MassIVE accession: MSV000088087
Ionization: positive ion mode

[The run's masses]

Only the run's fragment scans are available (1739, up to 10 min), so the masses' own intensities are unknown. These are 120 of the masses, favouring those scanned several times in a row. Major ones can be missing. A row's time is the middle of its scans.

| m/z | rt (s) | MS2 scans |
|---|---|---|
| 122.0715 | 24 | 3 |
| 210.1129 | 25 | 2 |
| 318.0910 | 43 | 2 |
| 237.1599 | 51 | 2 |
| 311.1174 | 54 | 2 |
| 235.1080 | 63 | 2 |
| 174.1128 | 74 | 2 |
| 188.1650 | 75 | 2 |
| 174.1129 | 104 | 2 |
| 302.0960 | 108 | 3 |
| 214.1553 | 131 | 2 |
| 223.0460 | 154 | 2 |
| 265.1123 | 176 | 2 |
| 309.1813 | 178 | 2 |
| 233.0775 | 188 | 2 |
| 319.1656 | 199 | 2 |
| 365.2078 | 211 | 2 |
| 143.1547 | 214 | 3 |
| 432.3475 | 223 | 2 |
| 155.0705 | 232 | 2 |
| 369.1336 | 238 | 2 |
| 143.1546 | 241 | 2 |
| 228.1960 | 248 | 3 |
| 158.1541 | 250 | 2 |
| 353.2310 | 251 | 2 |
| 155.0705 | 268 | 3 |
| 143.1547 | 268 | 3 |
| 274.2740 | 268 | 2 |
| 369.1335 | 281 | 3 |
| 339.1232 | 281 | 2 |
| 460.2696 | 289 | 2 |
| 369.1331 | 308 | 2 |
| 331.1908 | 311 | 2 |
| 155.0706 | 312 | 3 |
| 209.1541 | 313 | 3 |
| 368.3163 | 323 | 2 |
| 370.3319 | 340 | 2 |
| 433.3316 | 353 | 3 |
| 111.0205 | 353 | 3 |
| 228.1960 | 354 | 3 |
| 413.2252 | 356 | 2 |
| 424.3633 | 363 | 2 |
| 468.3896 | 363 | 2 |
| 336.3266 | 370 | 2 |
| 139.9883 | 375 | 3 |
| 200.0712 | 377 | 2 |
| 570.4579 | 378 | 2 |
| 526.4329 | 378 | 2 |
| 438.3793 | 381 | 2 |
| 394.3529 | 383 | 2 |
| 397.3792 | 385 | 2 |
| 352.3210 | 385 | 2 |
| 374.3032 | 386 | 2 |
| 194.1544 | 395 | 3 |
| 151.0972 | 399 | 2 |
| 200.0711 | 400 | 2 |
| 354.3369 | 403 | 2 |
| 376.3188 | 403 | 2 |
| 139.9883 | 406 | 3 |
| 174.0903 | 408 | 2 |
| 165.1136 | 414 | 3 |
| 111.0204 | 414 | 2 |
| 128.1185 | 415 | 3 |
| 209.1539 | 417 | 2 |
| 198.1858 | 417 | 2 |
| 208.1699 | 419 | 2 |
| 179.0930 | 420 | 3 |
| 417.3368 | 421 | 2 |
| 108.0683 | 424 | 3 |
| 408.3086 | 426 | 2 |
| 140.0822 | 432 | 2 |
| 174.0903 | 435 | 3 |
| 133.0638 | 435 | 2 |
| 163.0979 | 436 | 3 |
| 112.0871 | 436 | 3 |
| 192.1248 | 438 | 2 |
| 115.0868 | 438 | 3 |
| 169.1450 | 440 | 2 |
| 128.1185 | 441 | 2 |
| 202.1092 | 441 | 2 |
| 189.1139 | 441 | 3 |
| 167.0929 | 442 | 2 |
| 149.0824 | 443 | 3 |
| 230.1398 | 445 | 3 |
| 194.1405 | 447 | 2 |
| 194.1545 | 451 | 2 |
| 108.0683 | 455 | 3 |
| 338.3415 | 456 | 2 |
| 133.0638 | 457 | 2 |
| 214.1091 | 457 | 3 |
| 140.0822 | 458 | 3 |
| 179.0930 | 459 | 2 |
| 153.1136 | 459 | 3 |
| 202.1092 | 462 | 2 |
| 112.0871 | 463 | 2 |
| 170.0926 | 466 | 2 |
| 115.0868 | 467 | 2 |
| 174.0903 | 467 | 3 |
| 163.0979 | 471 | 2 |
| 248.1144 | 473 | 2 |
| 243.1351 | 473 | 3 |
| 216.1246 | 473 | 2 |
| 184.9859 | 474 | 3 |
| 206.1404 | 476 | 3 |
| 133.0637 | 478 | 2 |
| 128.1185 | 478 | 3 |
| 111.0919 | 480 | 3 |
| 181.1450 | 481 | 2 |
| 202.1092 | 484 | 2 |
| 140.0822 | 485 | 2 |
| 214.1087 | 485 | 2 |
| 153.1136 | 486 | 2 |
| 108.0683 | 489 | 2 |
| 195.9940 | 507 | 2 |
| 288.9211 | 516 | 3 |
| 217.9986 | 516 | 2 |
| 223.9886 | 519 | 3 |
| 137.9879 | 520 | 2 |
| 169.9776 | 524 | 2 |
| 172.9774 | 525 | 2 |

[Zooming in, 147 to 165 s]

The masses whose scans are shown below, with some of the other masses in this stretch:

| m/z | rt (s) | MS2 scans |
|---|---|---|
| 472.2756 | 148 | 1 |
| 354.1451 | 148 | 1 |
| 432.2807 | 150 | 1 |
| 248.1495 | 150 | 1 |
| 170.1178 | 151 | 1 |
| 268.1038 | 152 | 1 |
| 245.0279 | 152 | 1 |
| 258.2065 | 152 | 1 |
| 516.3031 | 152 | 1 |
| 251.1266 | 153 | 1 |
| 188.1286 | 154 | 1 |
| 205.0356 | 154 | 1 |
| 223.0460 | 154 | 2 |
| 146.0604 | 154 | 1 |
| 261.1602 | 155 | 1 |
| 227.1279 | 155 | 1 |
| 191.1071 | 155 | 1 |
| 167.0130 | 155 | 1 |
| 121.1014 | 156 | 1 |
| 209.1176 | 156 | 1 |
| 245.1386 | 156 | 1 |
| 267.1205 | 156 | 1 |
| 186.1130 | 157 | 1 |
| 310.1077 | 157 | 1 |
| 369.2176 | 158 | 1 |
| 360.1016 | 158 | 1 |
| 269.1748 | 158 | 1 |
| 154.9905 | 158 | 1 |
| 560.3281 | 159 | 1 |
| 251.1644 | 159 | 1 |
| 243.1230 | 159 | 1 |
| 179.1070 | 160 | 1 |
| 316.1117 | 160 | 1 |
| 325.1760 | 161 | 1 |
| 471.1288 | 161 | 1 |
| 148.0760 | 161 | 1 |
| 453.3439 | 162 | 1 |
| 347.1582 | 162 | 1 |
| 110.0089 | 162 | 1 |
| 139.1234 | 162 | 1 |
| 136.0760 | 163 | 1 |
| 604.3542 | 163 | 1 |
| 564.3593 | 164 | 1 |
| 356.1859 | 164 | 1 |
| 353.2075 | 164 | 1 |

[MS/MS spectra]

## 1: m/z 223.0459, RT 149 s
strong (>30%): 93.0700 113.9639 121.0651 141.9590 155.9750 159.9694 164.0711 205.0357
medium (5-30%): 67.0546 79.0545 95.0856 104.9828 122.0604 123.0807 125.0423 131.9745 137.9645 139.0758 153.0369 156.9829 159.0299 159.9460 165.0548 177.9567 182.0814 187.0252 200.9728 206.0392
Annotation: Likely formula C8H14O3S2 ([M+H]+, ion C8H15O3S2+). Confidence 0.97. Class: Dithiolanes.
Ranked candidates for C8H14O3S2 [M+H]+:
  O=C(O)CCC(O)CC1CCSS1 (in silico) (0.05)
  5-(dithiolan-3-yl)-3-hydroxypentanoic acid, O=C(O)CC(O)CCC1CCSS1 (0.04)
  5-(1-oxodithiolan-3-yl)pentanoic acid, O=C(O)CCCCC1CC[S+]([O-])S1 (0.04)
  none of these (0.87)
Peaks:
  67.0546 C5H7+ (loss of C3H8O3S2)
  79.0545 C6H7+
  93.0700 C7H9+
  95.0856 C7H11+ (loss of CH4O3S2)
  104.9828 C3H5S2+ (loss of C5H10O3)
  121.0651 C8H9O+
  123.0807 C8H11O+
  125.0423 C7H9S+
  139.0758 C8H11O2+
  153.0369 C8H9OS+
  159.0299 C7H11S2+ (loss of CH2O2 + H2O)
  187.0252 C8H11OS2+ (loss of 2 H2O)
  205.0357 C8H13O2S2+ (loss of H2O)

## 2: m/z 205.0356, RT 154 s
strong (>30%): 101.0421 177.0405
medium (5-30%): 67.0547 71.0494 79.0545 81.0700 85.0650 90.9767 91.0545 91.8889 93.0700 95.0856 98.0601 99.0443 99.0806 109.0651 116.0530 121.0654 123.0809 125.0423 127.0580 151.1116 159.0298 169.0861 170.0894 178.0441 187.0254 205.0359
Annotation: Composition C8H13O2S2+; not identified further. Another ion of the same compound would help confirm this. Confidence 0.93.
Peaks:
  67.0547 C5H7+ (loss of C3H6O2S2)
  71.0494 C4H7O+ (loss of C4H6OS2)
  79.0545 C6H7+ (loss of C2H6O2S2)
  81.0700 C6H9+ (loss of C2H4O2S2)
  85.0650 C5H9O+ (loss of C3H4OS2)
  91.0545 C7H7+
  93.0700 C7H9+ (loss of CH4O2S2)
  95.0856 C7H11+ (loss of CH2O2S2)
  99.0443 C5H7O2+ (loss of C3H6S2)
  99.0806 C6H11O+ (loss of C2H2OS2)
  101.0421 C5H9S+ (loss of C3H4O2S)
  109.0651 C7H9O+ (loss of CH4OS2)
  121.0654 C8H9O+
  123.0809 C8H11O+ (loss of H2OS2)
  125.0423 C7H9S+ (loss of CH4O2S)
  127.0580 C7H11S+ (loss of CH2O2S)
  159.0298 C7H11S2+ (loss of CH2O2)
  177.0405 C7H13OS2+ (loss of CO)
  187.0254 C8H11OS2+ (loss of H2O)
  205.0359 C8H13O2S2+ precursor

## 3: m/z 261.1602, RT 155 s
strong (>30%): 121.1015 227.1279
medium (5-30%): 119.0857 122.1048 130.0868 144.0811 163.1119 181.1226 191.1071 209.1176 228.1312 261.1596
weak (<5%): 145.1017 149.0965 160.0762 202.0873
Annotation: Likely formula C15H20N2O2 ([M+H]+, ion C15H21N2O2+). Confidence 0.86. Class: Indoles and derivatives. This scan alone may not settle the call.
Ranked candidates for C15H20N2O2 [M+H]+:
  5-[2-(1H-indol-3-yl)ethylamino]pentanoic acid, O=C(O)CCCCNCCc1c[nH]c2ccccc12 (0.46)
  4-[2-(1H-indol-3-yl)ethylamino]pentanoic acid, CC(CCC(=O)O)NCCc1c[nH]c2ccccc12 (0.10)
  none of these (0.44)
Peaks:
  119.0857 C9H11+ (loss of C6H10N2O2)
  121.1015 C9H13+ (loss of C6H8N2O2)
  130.0868 C6H12NO2+ (loss of C9H9N)
  144.0811 C10H10N+ (loss of C5H11NO2)
  149.0965 C10H13O+ (loss of C5H8N2O)
  163.1119 C11H15O+ (loss of C4H6N2O)
  181.1226 C11H17O2+ (loss of C4H4N2)
  191.1071 C12H15O2+ (loss of C3H6N2)
  261.1596 C15H21N2O2+ precursor

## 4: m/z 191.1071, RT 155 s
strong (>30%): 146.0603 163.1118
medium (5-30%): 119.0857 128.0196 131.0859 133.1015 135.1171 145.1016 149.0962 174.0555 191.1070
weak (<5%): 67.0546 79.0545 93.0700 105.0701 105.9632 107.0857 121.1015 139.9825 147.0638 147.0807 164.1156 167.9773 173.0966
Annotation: Composition C12H15O2+; not identified further. Some main peaks are unassigned, so the spectrum may be mixed.

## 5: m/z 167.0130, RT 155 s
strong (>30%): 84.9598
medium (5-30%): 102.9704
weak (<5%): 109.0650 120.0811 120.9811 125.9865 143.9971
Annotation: Reads as inorganic or metal-containing ion. Confidence 0.80.

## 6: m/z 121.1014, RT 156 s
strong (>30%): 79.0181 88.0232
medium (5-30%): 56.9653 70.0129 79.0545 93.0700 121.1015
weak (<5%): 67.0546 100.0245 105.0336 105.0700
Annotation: Composition C9H13+; not identified further. This scan alone may not settle the call. Some main peaks are unassigned, so the spectrum may be mixed.

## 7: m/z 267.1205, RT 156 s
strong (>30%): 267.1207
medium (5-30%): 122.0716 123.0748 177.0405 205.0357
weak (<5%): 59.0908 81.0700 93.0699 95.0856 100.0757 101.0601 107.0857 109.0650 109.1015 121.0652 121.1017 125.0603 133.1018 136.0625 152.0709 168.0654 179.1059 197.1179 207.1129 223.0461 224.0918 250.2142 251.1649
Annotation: Best ion formula, uncertain: C12H20NaO5+. This scan alone may not settle the call.

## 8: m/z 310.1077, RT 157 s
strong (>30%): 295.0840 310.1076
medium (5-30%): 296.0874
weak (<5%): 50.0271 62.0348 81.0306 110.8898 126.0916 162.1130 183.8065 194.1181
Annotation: Best ion formula, uncertain: C18H16NO4+. Confidence 0.81.
Peaks:
  295.0840 C17H13NO4+•
  310.1076 C18H16NO4+ precursor

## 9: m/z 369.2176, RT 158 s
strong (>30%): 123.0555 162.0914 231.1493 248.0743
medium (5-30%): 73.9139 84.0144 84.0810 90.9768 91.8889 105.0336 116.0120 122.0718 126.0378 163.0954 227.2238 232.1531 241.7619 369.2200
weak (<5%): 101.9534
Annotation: Likely formula C22H28N2O3 ([M+H]+, ion C22H29N2O3+). Confidence 0.88.
Peaks:
  84.0810 C5H10N+
  105.0336 C7H5O+
  123.0555 C6H7N2O+
  162.0914 C10H12NO+
  231.1493 C14H19N2O+ (loss of C8H10O2)
  369.2200 C22H29N2O3+ precursor

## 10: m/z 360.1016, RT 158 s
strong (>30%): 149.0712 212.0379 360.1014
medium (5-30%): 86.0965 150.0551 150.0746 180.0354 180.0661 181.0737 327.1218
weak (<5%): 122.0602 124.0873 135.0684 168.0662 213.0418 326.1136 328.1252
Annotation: Level 3: C17H17N3O4S | [M+H]+ | Omeprazole sulfide 5-carboxylic acid or isomer | COc1ccc2[nH]c(SCc3ncc(C(=O)O)c(OC)c3C)nc2c1.
Peaks:
  122.0602 C7H8NO+
  149.0712 C8H9N2O+
  150.0551 C8H8NO2+
  180.0661 C9H10NO3+ (loss of C8H8N2OS)
  212.0379 C9H10NO3S+ (loss of C8H8N2O)
  326.1136 C17H16N3O4+ (loss of H2S)
  327.1218 C17H17N3O4+•
  360.1014 C17H18N3O4S+ precursor

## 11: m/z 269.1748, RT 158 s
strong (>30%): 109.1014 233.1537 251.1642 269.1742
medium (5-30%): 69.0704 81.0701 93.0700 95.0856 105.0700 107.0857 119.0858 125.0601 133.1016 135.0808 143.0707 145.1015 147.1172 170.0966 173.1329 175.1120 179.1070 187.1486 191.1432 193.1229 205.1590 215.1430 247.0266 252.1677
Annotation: Composition C15H25O4+; not identified further. Confidence 0.99.
Peaks:
  69.0704 C5H9+
  81.0701 C6H9+ (loss of C9H16O4)
  93.0700 C7H9+ (loss of C8H16O4)
  95.0856 C7H11+ (loss of C8H14O4)
  105.0700 C8H9+ (loss of C7H16O4)
  107.0857 C8H11+ (loss of C7H14O4)
  109.1014 C8H13+ (loss of C7H12O4)
  119.0858 C9H11+ (loss of C6H14O4)
  125.0601 C7H9O2+ (loss of C8H16O2)
  133.1016 C10H13+ (loss of C5H12O4)
  135.0808 C9H11O+ (loss of C6H14O3)
  143.0707 C7H11O3+ (loss of C8H14O)
  145.1015 C11H13+
  147.1172 C11H15+ (loss of C4H10O4)
  173.1329 C13H17+
  175.1120 C12H15O+
  179.1070 C11H15O2+ (loss of C4H10O2)
  187.1486 C14H19+
  191.1432 C13H19O+ (loss of C2H6O3)
  193.1229 C12H17O2+ (loss of C3H8O2)
  205.1590 C14H21O+ (loss of CH2O2 + H2O)
  215.1430 C15H19O+ (loss of 3 H2O)
  233.1537 C15H21O2+ (loss of 2 H2O)
  251.1642 C15H23O3+ (loss of H2O)
  269.1742 C15H25O4+ precursor

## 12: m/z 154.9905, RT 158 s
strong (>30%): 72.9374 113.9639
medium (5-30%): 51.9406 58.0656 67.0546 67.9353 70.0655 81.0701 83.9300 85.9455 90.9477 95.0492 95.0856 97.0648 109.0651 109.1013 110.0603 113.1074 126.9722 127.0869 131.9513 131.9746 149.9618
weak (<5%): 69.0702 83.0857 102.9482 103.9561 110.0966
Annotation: Reads as inorganic or metal-containing ion. Confidence 0.80.

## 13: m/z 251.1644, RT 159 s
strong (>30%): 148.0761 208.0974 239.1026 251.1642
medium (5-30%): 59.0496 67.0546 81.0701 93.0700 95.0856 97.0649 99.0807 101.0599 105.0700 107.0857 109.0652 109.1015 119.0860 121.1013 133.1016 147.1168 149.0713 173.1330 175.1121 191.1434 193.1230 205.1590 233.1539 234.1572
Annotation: Composition C15H23O3+; not identified further. Confidence 0.99.
Peaks:
  59.0496 C3H7O+ (loss of C12H16O2)
  67.0546 C5H7+ (loss of C10H16O3)
  81.0701 C6H9+ (loss of C9H14O3)
  93.0700 C7H9+ (loss of C8H14O3)
  95.0856 C7H11+ (loss of C8H12O3)
  97.0649 C6H9O+ (loss of C9H14O2)
  99.0807 C6H11O+ (loss of C9H12O2)
  101.0599 C5H9O2+ (loss of C10H14O)
  105.0700 C8H9+ (loss of C7H14O3)
  107.0857 C8H11+ (loss of C7H12O3)
  109.0652 C7H9O+ (loss of C8H14O2)
  109.1015 C8H13+ (loss of C7H10O3)
  119.0860 C9H11+ (loss of C6H12O3)
  121.1013 C9H13+ (loss of C6H10O3)
  133.1016 C10H13+ (loss of C5H10O3)
  147.1168 C11H15+ (loss of C4H8O3)
  173.1330 C13H17+ (loss of C2H6O3)
  175.1121 C12H15O+ (loss of C3H8O2)
  191.1434 C13H19O+ (loss of C2H4O2)
  193.1230 C12H17O2+ (loss of C3H6O)
  205.1590 C14H21O+ (loss of CH2O2)
  233.1539 C15H21O2+ (loss of H2O)
  251.1642 C15H23O3+ precursor

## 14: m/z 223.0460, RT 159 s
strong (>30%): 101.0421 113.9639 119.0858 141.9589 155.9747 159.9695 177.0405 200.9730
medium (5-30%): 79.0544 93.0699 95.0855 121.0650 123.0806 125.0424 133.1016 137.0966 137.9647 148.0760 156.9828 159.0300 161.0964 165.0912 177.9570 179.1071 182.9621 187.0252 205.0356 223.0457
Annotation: Composition C8H15O3S2+; not identified further. This scan alone may not settle the call. Some main peaks are unassigned, so the spectrum may be mixed.

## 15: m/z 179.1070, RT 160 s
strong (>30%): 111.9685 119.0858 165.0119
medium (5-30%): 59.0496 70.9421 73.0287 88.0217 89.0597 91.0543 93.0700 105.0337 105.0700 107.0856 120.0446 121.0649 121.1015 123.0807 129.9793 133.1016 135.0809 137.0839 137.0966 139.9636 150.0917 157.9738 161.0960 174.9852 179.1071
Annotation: Composition C11H15O2+; not identified further. Some main peaks are unassigned, so the spectrum may be mixed.

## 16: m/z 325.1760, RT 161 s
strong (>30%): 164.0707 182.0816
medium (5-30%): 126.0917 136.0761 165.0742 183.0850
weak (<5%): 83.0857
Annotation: Likely formula C16H24N2O5 ([M+H]+, ion C16H25N2O5+). This scan alone may not settle the call. Confidence 0.78.
Peaks:
  126.0917 C7H12NO+ (loss of C9H13NO4)
  136.0761 C8H10NO+ (loss of C8H15NO4)
  164.0707 C9H10NO2+ (loss of C7H15NO3)
  182.0816 C9H12NO3+ (loss of C7H13NO2)

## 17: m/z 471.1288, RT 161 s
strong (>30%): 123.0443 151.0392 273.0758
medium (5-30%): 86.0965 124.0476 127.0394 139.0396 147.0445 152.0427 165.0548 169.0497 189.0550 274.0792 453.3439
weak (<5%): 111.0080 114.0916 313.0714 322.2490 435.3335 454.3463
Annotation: Best ion formula, uncertain: C24H23O10+. Confidence 0.82.
Peaks:
  123.0443 C7H7O2+
  127.0394 C6H7O3+
  139.0396 C7H7O3+
  147.0445 C9H7O2+
  151.0392 C8H7O3+
  165.0548 C9H9O3+
  169.0497 C8H9O4+
  189.0550 C11H9O3+
  273.0758 C15H13O5+ (loss of C9H10O5)
  313.0714 C17H13O6+ (loss of C7H10O4)

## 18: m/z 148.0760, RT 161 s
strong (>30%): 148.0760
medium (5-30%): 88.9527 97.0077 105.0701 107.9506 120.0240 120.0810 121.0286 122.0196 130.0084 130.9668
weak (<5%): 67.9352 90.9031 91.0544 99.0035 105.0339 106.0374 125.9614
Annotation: Composition C9H10NO+; not identified further. This scan alone may not settle the call.

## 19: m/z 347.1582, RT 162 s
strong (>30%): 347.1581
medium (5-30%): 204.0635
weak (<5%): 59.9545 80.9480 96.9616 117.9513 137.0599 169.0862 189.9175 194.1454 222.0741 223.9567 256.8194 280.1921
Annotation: Appears at about the same time as scan 16, and the two masses fit one molecule, C16H24N2O5, as [M+H]+ there and [M+Na]+ here. So this ion is probably C16H24N2NaO5+.
Peaks:
  137.0599 C8H9O2+
  169.0862 C9H13O3+ (loss of C7H11N2NaO2)
  204.0635 C9H11NNaO3+ (loss of C7H13NO2)
  222.0741 C9H13NNaO4+ (loss of C7H11NO)
  347.1581 C16H24N2NaO5+ precursor

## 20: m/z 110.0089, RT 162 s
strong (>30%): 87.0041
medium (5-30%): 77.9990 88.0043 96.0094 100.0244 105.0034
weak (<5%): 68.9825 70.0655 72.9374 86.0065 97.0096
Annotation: Probably not a sample metabolite as such: magnesium adduct ion, MgC3H4NO2+. Confidence 0.94.

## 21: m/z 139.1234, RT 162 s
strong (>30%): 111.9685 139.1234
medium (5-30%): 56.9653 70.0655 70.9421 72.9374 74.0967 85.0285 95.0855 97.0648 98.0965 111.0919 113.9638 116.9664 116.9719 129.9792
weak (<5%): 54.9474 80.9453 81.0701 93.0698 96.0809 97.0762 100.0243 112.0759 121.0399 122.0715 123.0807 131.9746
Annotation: Best ion formula, uncertain: C8H15N2+. This spectrum alone may not be enough to confirm it.

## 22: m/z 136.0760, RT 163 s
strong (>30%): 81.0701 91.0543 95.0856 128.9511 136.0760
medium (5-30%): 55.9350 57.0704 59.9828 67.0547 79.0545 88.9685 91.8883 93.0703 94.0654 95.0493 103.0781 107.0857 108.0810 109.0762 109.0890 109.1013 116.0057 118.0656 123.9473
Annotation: Composition C8H10NO+; not identified further. Confidence 1.00.
Peaks:
  67.0547 C5H7+ (loss of C3H3NO)
  79.0545 C6H7+ (loss of C2H3NO)
  81.0701 C6H9+ (loss of C2HNO)
  91.0543 C7H7+ (loss of CH3NO)
  93.0703 C7H9+ (loss of HNCO)
  94.0654 C6H8N+ (loss of C2H2O)
  95.0493 C6H7O+ (loss of C2H3N)
  108.0810 C7H10N+ (loss of CO)
  118.0656 C8H8N+ (loss of H2O)
  136.0760 C8H10NO+ precursor

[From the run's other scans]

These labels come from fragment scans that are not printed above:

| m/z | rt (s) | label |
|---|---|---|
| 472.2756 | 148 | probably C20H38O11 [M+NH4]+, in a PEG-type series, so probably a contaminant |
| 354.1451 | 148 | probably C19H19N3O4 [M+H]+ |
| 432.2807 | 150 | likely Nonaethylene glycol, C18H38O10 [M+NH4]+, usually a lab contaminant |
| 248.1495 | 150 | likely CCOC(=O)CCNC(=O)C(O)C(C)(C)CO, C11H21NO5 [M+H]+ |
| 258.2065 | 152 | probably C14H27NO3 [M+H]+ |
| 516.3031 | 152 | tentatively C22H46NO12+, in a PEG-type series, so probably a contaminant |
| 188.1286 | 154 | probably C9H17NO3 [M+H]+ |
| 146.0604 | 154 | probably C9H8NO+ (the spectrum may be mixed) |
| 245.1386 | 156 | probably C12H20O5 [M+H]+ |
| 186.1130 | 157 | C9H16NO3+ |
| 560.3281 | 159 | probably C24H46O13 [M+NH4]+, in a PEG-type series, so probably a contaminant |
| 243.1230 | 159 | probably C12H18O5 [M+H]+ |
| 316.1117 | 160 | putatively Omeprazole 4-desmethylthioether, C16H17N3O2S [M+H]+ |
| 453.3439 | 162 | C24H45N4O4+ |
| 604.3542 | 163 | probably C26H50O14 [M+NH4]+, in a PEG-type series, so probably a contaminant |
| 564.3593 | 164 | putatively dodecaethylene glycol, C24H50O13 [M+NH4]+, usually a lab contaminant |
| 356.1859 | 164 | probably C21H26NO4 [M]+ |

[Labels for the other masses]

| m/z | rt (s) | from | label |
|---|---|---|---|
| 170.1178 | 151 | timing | probably [M+H-H2O]+ of the molecule that gives 188.1286 (C9H17NO3) |
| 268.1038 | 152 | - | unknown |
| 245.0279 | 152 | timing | probably [M+Na]+ of the molecule that gives 223.0460 (C8H14O3S2) |
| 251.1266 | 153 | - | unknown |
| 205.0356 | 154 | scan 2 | probably C8H13O2S2+ |
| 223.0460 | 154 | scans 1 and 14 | probably C8H14O3S2 [M+H]+ |
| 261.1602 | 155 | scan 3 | probably C15H20N2O2 [M+H]+ |
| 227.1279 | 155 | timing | probably [M+H-H2O]+ of the molecule that gives 245.1386 (C12H20O5) |
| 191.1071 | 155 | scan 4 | probably C12H15O2+ (the spectrum may be mixed) |
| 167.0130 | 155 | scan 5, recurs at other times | probably an inorganic or metal-containing ion (perhaps background, or a peak's tail) |
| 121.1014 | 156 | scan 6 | probably C9H13+ (the spectrum may be mixed) |
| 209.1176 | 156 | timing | probably [M+H-2H2O]+ of the molecule that gives 245.1386 (C12H20O5) |
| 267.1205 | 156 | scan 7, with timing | probably [M+Na]+ of the molecule that gives 245.1386 (C12H20O5) |
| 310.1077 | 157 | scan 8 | tentatively C18H16NO4+ |
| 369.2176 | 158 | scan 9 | probably C22H28N2O3 [M+H]+ |
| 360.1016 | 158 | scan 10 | tentatively Omeprazole sulfide 5-carboxylic acid or an isomer, C17H17N3O4S [M+H]+ |
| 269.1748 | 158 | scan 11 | C15H25O4+ |
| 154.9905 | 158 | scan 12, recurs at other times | probably an inorganic or metal-containing ion (perhaps background, or a peak's tail) |
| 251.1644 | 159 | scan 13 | C15H23O3+ |
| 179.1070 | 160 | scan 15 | probably C11H15O2+ (the spectrum may be mixed) |
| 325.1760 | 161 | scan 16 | probably C16H24N2O5 [M+H]+ |
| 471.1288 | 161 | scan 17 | tentatively C24H23O10+ |
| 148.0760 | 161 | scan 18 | probably C9H10NO+ |
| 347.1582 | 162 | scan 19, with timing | probably [M+Na]+ of the molecule that gives 325.1760 (C16H24N2O5) |
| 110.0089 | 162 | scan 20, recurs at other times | probably a magnesium adduct ion (perhaps background, or a peak's tail) |
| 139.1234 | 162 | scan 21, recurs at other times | tentatively C8H15N2+ (perhaps background, or a peak's tail) |
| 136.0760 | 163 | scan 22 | C8H10NO+ |
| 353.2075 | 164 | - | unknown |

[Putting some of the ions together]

- At 154 s, 2 masses probably come from one molecule, C9H17NO3: 188.1286 [M+H]+ and 170.1178 [M+H-H2O]+.
- At 154 s, 2 masses probably come from one molecule, C8H14O3S2: 223.0460 [M+H]+ and 245.0279 [M+Na]+.
- At 156 s, 4 masses probably come from one molecule, C12H20O5: 245.1386 [M+H]+, 267.1205 [M+Na]+, 227.1279 [M+H-H2O]+ and 209.1176 [M+H-2H2O]+.
- At 161 s, 2 masses probably come from one molecule, C16H24N2O5: 325.1760 [M+H]+ and 347.1582 [M+Na]+.